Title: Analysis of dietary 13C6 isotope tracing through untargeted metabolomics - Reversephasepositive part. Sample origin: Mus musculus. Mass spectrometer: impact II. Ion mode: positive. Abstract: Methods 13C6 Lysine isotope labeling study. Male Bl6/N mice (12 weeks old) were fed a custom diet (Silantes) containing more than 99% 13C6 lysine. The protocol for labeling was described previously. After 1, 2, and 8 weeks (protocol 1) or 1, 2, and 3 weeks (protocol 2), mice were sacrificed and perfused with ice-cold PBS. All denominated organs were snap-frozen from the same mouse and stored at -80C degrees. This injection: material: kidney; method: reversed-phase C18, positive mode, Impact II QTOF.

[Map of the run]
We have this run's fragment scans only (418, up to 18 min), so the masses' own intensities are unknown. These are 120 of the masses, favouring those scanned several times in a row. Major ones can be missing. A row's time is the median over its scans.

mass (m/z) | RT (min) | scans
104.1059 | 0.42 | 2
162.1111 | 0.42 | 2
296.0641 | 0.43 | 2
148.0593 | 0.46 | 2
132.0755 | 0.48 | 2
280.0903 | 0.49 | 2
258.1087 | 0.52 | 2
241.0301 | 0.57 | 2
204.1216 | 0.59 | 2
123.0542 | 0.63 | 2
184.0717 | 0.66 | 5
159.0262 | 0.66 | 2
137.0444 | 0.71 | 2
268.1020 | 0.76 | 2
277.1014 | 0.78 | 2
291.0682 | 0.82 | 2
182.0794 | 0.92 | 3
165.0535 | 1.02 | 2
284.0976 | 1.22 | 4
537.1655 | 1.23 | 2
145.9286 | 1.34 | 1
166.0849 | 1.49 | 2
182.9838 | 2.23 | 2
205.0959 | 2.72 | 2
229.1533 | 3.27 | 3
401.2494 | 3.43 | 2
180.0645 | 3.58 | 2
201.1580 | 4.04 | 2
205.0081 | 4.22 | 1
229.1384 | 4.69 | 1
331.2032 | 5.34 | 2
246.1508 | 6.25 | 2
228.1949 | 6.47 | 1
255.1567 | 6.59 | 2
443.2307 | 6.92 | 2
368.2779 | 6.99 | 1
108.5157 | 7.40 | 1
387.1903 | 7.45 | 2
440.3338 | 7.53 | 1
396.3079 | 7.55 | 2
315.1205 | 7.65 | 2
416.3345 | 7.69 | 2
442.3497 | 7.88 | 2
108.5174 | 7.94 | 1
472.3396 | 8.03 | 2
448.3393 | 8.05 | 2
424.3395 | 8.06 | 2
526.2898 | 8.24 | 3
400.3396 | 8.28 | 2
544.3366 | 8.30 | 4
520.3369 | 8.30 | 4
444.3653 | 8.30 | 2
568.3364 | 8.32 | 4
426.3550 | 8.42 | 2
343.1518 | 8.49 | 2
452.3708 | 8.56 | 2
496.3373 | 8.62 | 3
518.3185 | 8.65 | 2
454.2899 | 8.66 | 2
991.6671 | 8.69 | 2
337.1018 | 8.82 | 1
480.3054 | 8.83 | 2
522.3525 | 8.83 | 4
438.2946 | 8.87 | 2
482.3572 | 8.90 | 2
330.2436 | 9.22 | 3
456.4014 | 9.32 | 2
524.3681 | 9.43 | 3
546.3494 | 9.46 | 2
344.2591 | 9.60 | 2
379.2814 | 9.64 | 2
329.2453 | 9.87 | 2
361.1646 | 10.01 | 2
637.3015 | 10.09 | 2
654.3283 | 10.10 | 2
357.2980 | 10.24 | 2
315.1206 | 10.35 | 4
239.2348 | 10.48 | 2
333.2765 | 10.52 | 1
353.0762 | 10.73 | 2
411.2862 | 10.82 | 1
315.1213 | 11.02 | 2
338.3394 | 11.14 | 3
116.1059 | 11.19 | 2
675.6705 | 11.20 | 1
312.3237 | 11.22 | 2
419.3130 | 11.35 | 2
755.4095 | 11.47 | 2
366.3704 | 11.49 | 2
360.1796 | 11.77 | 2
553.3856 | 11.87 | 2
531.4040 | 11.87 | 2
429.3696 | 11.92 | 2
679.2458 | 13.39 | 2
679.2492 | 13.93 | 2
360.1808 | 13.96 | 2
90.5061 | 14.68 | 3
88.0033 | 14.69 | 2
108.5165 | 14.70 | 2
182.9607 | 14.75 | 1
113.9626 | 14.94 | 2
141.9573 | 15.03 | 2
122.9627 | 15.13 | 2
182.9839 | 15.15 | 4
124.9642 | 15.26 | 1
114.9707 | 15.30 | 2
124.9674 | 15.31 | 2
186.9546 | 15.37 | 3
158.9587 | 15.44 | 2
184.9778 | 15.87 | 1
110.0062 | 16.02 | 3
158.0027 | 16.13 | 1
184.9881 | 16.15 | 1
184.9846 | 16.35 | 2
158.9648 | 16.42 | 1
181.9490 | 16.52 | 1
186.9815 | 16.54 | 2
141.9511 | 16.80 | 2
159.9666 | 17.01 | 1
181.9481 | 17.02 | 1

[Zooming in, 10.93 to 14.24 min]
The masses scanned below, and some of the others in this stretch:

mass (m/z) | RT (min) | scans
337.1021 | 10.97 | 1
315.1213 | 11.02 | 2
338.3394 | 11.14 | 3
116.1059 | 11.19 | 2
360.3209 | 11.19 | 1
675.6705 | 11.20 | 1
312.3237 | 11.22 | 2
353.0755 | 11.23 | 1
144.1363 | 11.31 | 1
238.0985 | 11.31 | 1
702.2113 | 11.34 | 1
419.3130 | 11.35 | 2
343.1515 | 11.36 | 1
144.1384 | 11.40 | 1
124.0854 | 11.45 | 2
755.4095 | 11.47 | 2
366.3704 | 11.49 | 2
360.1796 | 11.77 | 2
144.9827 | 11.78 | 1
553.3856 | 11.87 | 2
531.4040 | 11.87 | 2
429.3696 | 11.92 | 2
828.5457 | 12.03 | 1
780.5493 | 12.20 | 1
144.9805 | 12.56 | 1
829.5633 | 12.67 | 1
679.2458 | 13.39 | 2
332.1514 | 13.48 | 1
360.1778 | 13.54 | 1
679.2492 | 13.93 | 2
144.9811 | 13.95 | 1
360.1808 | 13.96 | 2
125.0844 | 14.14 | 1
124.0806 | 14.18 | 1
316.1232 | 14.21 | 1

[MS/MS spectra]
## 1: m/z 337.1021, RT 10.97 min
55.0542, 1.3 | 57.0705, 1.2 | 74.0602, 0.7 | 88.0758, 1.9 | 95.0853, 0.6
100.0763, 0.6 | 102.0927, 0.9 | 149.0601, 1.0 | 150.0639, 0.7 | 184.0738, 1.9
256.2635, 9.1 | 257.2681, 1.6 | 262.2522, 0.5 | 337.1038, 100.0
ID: The ion is C18H18NaO5+. This ion alone may not settle the call.

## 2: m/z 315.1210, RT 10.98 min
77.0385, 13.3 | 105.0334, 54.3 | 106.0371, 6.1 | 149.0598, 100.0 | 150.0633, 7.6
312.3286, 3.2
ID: Likely Diethylene glycol dibenzoate, O=C(OCCOCCOC(=O)c1ccccc1)c1ccccc1 or a close isomer (C18H18O5, [M+H]+).
Ranked candidates for C18H18O5 [M+H]+: Diethylene glycol dibenzoate, O=C(OCCOCCOC(=O)c1ccccc1)c1ccccc1 49%; not listed 51%

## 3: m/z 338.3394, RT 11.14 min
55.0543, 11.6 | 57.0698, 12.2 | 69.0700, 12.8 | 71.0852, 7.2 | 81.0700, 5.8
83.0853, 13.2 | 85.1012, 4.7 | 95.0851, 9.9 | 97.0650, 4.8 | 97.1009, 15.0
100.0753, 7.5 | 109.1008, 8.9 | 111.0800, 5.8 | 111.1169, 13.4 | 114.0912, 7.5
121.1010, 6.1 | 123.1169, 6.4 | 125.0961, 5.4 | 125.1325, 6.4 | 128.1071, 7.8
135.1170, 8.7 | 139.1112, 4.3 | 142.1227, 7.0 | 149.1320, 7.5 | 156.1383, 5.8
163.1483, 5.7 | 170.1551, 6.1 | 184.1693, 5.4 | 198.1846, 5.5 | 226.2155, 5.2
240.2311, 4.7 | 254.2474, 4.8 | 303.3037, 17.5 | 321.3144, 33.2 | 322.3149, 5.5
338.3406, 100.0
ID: FA 22:1 amide, C22H43NO, [M+H]+ (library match). (fatty acid amide)

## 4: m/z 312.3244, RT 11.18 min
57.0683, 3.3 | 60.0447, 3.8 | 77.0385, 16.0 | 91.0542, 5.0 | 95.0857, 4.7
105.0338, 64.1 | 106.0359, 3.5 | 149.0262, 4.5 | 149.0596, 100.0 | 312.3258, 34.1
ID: Ion formula probably C20H42NO+. This spectrum alone may not be enough to confirm it.

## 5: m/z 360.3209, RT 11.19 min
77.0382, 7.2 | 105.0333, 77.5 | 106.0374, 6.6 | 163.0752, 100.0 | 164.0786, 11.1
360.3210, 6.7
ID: Elutes with scan 3, and the two masses fit one molecule, C22H43NO, as [M+H]+ there and [M+Na]+ here. So this ion is probably C22H43NNaO+.

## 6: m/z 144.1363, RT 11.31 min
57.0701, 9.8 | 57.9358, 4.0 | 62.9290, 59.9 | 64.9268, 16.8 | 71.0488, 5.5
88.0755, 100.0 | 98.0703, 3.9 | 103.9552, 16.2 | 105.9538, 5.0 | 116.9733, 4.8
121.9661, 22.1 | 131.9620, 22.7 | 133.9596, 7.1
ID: Neutral losses: C4H8 to 88.0755. Fragments with one fitting formula: 88.0755 C4H10NO+.

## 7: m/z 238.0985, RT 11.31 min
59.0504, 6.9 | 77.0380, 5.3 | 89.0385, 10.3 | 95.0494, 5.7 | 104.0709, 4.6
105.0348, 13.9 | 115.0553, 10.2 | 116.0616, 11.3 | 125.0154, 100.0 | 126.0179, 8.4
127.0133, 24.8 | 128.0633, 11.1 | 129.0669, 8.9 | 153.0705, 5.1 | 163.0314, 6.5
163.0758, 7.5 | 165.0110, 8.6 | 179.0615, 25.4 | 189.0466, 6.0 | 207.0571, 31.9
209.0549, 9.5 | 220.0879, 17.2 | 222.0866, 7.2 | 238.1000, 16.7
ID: Neutral losses: CH5N to 207.0571. Likely Ketamine, CNC1(c2ccccc2Cl)CCCCC1=O or a close isomer (C13H16ClNO, [M+H]+). Likely class: Benzene and substituted derivatives.
Ranked candidates for C13H16ClNO [M+H]+: Ketamine, CNC1(c2ccccc2Cl)CCCCC1=O 32%; 1-(2-chlorophenyl)-2-methyliminocyclohexan-1-ol, CN=C1CCCCC1(O)c1ccccc1Cl 16%; 2-(2-chlorophenyl)-3-(methylamino)cyclohexan-1-one, CNC1CCCC(=O)C1c1ccccc1Cl 4%; not listed 48%

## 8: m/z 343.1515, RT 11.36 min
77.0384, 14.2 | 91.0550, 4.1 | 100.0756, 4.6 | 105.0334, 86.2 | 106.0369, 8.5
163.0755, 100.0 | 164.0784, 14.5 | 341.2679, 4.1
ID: Likely Di(propylene glycol) dibenzoate, CC(COCC(C)OC(=O)c1ccccc1)OC(=O)c1ccccc1 or a close isomer (C20H22O5, [M+H]+). Likely class: Benzene and substituted derivatives.
Ranked candidates for C20H22O5 [M+H]+: Di(propylene glycol) dibenzoate, CC(COCC(C)OC(=O)c1ccccc1)OC(=O)c1ccccc1 30%; 2-(2-benzoyloxypropoxy)propyl benzoate, CC(COC(=O)c1ccccc1)OCC(C)OC(=O)c1ccccc1 11%; 3-(3-benzoyloxypropoxy)propyl benzoate, O=C(OCCCOCCCOC(=O)c1ccccc1)c1ccccc1 10%; 2-(1-benzoyloxypropan-2-yloxy)propyl benzoate, CC(COC(=O)c1ccccc1)OC(C)COC(=O)c1ccccc1 9%; not listed 40%

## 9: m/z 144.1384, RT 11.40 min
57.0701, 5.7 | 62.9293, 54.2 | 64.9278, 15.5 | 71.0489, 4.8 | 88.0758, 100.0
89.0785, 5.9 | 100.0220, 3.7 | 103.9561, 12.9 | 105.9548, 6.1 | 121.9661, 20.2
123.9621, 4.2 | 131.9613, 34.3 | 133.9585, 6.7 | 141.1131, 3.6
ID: Neutral losses: C4H8 to 88.0758. Fragments with one fitting formula: 88.0758 C4H10NO+, 57.0701 C4H9+.

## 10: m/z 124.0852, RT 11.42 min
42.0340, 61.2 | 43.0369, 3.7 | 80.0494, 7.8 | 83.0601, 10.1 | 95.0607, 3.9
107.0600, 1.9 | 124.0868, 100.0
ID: Fragments with one fitting formula: 83.0601 C4H7N2+, 80.0494 C5H6N+, 42.0340 C2H4N+.

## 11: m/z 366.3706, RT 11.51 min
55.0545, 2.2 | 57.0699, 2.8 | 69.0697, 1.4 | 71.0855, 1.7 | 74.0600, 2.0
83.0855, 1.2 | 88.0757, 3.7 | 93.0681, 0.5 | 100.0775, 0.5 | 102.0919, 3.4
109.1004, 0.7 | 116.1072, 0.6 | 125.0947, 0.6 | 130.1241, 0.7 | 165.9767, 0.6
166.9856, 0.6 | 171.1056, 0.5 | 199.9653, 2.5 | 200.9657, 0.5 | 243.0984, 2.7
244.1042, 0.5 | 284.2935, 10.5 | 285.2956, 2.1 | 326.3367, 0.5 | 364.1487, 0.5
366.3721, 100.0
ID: Tentatively N-cyclohexyloctadecanamide, CCCCCCCCCCCCCCCCCC(=O)NC1CCCCC1 or a related isomer (C24H47NO, [M+H]+).

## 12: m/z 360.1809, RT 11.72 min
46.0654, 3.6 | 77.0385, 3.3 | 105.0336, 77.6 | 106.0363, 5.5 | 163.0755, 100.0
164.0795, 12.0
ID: Tentative formulas, best first: C17H30NO5S+ 0.23.

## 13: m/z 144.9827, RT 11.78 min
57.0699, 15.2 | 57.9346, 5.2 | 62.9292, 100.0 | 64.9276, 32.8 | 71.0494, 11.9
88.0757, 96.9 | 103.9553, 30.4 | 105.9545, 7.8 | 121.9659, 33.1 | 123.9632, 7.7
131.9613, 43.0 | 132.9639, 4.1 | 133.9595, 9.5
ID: Likely inorganic or metal-containing ion.

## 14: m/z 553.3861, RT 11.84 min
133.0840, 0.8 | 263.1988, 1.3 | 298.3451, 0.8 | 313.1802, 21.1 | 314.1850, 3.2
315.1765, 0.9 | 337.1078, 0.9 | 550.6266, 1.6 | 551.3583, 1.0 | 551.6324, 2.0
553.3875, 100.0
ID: Ion formula probably C30H58NaO5S+.
Ranked candidates for C30H58O5S [M+Na]+: Didodecyl 3,3'-sulphinylbispropionate, CCCCCCCCCCCCOC(=O)CC[S+]([O-])CCC(=O)OCCCCCCCCCCCC 37%; not listed 63%

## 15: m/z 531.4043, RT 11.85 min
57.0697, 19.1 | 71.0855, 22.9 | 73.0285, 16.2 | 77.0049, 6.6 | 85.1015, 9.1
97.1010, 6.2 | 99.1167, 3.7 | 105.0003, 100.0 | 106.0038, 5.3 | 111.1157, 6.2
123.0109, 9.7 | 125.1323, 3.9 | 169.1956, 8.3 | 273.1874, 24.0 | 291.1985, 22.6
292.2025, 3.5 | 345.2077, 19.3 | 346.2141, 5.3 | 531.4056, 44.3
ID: [M+H]+ of C30H58O5S; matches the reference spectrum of C(CCCCCC(O)CCCCC)OC(=O)CCSCCC(=O)OCCCCCCCCCCCC. The spectrum does not place double bonds or branches. Class: Organic acids and derivatives > Carboxylic acids and derivatives.

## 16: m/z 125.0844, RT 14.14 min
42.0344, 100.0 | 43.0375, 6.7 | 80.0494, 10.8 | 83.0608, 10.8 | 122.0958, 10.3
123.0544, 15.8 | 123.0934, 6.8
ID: Fragments with one fitting formula: 83.0608 C4H7N2+, 80.0494 C5H6N+, 42.0344 C2H4N+.

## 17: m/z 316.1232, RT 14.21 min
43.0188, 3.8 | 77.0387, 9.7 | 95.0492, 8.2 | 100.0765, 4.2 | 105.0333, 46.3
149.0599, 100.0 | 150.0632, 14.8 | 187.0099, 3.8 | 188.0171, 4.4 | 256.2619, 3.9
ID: Fragments with one fitting formula: 95.0492 C6H7O+, 77.0387 C6H5+.

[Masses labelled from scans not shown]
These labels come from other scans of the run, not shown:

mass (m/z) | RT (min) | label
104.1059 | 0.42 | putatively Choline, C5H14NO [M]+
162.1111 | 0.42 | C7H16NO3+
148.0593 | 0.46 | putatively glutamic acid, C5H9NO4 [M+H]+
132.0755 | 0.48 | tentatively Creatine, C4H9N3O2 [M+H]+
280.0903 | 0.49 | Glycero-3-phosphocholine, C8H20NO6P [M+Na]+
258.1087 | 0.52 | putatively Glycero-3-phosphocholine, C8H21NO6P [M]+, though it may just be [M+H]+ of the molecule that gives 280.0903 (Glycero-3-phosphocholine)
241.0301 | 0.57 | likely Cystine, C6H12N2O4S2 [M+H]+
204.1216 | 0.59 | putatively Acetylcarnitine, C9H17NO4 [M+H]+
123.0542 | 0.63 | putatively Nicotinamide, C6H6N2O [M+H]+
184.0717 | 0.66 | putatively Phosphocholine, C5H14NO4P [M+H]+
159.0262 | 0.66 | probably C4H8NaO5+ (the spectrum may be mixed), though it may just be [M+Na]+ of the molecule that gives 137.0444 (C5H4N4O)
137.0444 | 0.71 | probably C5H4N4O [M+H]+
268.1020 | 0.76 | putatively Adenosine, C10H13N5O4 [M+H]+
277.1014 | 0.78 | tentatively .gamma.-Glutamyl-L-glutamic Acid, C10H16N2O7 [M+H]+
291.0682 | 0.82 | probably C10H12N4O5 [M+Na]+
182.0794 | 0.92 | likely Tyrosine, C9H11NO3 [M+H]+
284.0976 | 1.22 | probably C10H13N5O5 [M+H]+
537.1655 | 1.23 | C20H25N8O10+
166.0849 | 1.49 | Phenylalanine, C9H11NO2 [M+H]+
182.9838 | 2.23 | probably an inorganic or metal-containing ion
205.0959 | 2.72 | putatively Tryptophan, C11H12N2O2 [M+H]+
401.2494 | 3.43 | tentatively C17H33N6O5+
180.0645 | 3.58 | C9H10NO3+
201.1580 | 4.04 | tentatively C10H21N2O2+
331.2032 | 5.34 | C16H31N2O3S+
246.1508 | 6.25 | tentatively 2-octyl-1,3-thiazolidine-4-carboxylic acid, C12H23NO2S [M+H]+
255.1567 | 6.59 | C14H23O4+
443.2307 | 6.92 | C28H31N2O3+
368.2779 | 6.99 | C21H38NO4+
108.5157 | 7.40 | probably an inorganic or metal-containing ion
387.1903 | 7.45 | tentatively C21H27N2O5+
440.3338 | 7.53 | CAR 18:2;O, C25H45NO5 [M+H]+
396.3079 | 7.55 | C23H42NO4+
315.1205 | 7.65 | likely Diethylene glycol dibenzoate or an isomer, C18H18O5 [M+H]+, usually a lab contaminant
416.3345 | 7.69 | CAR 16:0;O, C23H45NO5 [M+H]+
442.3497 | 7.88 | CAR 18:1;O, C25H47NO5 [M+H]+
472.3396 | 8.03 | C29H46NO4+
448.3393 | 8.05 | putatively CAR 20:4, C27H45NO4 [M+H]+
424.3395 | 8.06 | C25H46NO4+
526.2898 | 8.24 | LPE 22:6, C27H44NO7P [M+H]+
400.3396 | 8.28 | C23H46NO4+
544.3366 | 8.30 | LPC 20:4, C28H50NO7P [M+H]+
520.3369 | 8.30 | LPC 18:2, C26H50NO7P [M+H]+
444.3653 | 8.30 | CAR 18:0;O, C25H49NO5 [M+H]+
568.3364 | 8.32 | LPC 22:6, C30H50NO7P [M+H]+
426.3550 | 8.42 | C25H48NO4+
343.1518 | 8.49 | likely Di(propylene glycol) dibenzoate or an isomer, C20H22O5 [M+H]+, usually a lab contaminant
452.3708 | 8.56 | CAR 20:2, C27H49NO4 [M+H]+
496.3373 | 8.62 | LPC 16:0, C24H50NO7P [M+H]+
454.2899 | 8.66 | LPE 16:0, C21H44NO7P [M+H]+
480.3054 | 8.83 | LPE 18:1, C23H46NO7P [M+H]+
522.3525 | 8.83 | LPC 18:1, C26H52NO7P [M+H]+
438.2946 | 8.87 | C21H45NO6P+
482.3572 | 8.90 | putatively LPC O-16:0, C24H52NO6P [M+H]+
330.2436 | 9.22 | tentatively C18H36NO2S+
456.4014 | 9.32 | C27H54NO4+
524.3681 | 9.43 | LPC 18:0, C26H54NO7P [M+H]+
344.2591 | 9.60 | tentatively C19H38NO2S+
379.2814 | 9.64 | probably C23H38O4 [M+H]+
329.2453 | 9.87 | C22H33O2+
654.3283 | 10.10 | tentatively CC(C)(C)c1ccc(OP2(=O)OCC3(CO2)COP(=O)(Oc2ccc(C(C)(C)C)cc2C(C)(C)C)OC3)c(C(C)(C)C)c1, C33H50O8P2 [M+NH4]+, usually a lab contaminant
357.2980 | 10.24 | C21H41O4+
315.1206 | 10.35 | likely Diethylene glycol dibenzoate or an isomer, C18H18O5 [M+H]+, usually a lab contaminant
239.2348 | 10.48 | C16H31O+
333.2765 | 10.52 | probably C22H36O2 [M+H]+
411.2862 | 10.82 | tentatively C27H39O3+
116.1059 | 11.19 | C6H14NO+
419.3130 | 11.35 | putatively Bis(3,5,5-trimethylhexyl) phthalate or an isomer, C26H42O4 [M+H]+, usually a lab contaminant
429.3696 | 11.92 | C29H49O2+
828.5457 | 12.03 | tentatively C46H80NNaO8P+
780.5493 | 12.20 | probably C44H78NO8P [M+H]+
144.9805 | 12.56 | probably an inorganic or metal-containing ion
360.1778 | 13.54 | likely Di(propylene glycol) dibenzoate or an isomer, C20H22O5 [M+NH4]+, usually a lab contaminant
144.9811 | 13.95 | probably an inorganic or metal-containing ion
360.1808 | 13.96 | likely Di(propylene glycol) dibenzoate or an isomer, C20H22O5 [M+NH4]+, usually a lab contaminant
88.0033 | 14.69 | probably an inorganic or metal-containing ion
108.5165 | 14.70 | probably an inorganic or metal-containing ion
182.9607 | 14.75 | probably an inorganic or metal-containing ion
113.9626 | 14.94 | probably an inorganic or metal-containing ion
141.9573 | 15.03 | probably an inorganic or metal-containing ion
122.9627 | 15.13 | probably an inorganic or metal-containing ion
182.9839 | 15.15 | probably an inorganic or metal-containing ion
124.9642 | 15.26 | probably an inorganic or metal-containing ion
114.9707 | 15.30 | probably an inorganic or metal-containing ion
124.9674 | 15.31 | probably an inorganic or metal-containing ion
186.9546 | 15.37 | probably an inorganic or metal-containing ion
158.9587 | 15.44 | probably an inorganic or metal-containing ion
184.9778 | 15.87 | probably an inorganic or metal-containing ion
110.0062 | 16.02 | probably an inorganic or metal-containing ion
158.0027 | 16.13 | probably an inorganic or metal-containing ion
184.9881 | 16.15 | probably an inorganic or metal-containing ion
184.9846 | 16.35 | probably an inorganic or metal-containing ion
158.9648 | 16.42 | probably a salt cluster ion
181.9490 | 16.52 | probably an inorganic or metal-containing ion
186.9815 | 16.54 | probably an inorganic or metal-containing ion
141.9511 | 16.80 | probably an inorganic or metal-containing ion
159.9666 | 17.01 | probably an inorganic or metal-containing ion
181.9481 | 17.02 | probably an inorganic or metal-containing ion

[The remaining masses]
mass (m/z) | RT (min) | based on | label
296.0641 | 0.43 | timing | probably [M+K]+ of the molecule that gives 280.0903 (Glycero-3-phosphocholine)
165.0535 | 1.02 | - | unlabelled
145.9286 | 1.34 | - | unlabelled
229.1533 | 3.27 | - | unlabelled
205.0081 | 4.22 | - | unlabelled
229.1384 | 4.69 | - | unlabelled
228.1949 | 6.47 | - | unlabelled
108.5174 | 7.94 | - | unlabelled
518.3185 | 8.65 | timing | probably [M+Na]+ of the molecule that gives 496.3373 (LPC 16:0)
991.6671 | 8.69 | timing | probably [2M+H]+ of the molecule that gives 496.3373 (LPC 16:0)
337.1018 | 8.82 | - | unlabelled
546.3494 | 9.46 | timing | probably [M+Na]+ of the molecule that gives 524.3681 (LPC 18:0)
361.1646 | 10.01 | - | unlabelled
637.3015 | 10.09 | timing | probably [M+H]+ of the molecule that gives 654.3283 (C33H50O8P2), usually a lab contaminant
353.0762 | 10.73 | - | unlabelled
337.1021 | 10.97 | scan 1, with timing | probably [M+Na]+ of the molecule that gives 315.1213 (likely Diethylene glycol dibenzoate or an isomer), usually a lab contaminant
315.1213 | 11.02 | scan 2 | likely Diethylene glycol dibenzoate or an isomer, C18H18O5 [M+H]+, usually a lab contaminant
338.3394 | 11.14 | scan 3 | putatively FA 22:1 amide, C22H43NO [M+H]+, usually a lab contaminant
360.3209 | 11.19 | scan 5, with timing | probably [M+Na]+ of the molecule that gives 338.3394 (putatively FA 22:1 amide), usually a lab contaminant
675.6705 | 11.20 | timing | probably [2M+H]+ of the molecule that gives 338.3394 (putatively FA 22:1 amide), usually a lab contaminant
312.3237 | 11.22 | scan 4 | tentatively C20H42NO+
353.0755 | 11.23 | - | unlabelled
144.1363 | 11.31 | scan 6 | unlabelled
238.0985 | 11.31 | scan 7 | likely Ketamine or an isomer, C13H16ClNO [M+H]+
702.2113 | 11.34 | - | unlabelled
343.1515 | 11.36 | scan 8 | likely Di(propylene glycol) dibenzoate or an isomer, C20H22O5 [M+H]+, usually a lab contaminant
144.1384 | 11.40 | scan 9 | unlabelled
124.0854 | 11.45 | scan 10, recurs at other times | unlabelled (perhaps background, or a peak's tail)
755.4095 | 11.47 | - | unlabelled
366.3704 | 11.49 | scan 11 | tentatively N-cyclohexyloctadecanamide or an isomer, C24H47NO [M+H]+, usually a lab contaminant
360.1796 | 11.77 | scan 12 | unlabelled
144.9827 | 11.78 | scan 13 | probably an inorganic or metal-containing ion
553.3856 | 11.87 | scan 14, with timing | probably [M+Na]+ of the molecule that gives 531.4040 (putatively CCCCCCCCCCCCOC(=O)CCSCCC(=O)OCCCCCCC(O)CCCCC or an isomer), usually a lab contaminant
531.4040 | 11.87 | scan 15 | putatively CCCCCCCCCCCCOC(=O)CCSCCC(=O)OCCCCCCC(O)CCCCC or an isomer, C30H58O5S [M+H]+, usually a lab contaminant
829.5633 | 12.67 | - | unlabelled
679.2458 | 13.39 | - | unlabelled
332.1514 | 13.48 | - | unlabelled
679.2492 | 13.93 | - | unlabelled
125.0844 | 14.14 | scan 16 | unlabelled
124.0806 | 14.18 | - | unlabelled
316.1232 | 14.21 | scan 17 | unlabelled
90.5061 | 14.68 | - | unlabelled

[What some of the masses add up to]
- At 0.49 min, 2 masses probably come from one molecule, Glycero-3-phosphocholine (C8H20NO6P): 280.0903 [M+Na]+ and 296.0641 [M+K]+.
- At 8.62 min, 3 masses probably come from one molecule, LPC 16:0 (C24H50NO7P): 496.3373 [M+H]+, 518.3185 [M+Na]+ and 991.6671 [2M+H]+.
- At 9.43 min, 2 masses probably come from one molecule, LPC 18:0 (C26H54NO7P): 524.3681 [M+H]+ and 546.3494 [M+Na]+.
- At 10.10 min, 2 masses probably come from one molecule, tentatively CC(C)(C)c1ccc(OP2(=O)OCC3(CO2)COP(=O)(Oc2ccc(C(C)(C)C)cc2C(C)(C)C)OC3)c(C(C)(C)C)c1 (C33H50O8P2), usually a lab contaminant: 654.3283 [M+NH4]+ and 637.3015 [M+H]+.
- At 11.02 min, 2 masses probably come from one molecule, likely Diethylene glycol dibenzoate or an isomer (C18H18O5), usually a lab contaminant: 315.1213 [M+H]+ and 337.1021 [M+Na]+.
- At 11.14 min, 3 masses probably come from one molecule, putatively FA 22:1 amide (C22H43NO), usually a lab contaminant: 338.3394 [M+H]+, 360.3209 [M+Na]+ and 675.6705 [2M+H]+.
- At 11.87 min, 2 masses probably come from one molecule, putatively CCCCCCCCCCCCOC(=O)CCSCCC(=O)OCCCCCCC(O)CCCCC or an isomer (C30H58O5S), usually a lab contaminant: 531.4040 [M+H]+ and 553.3856 [M+Na]+.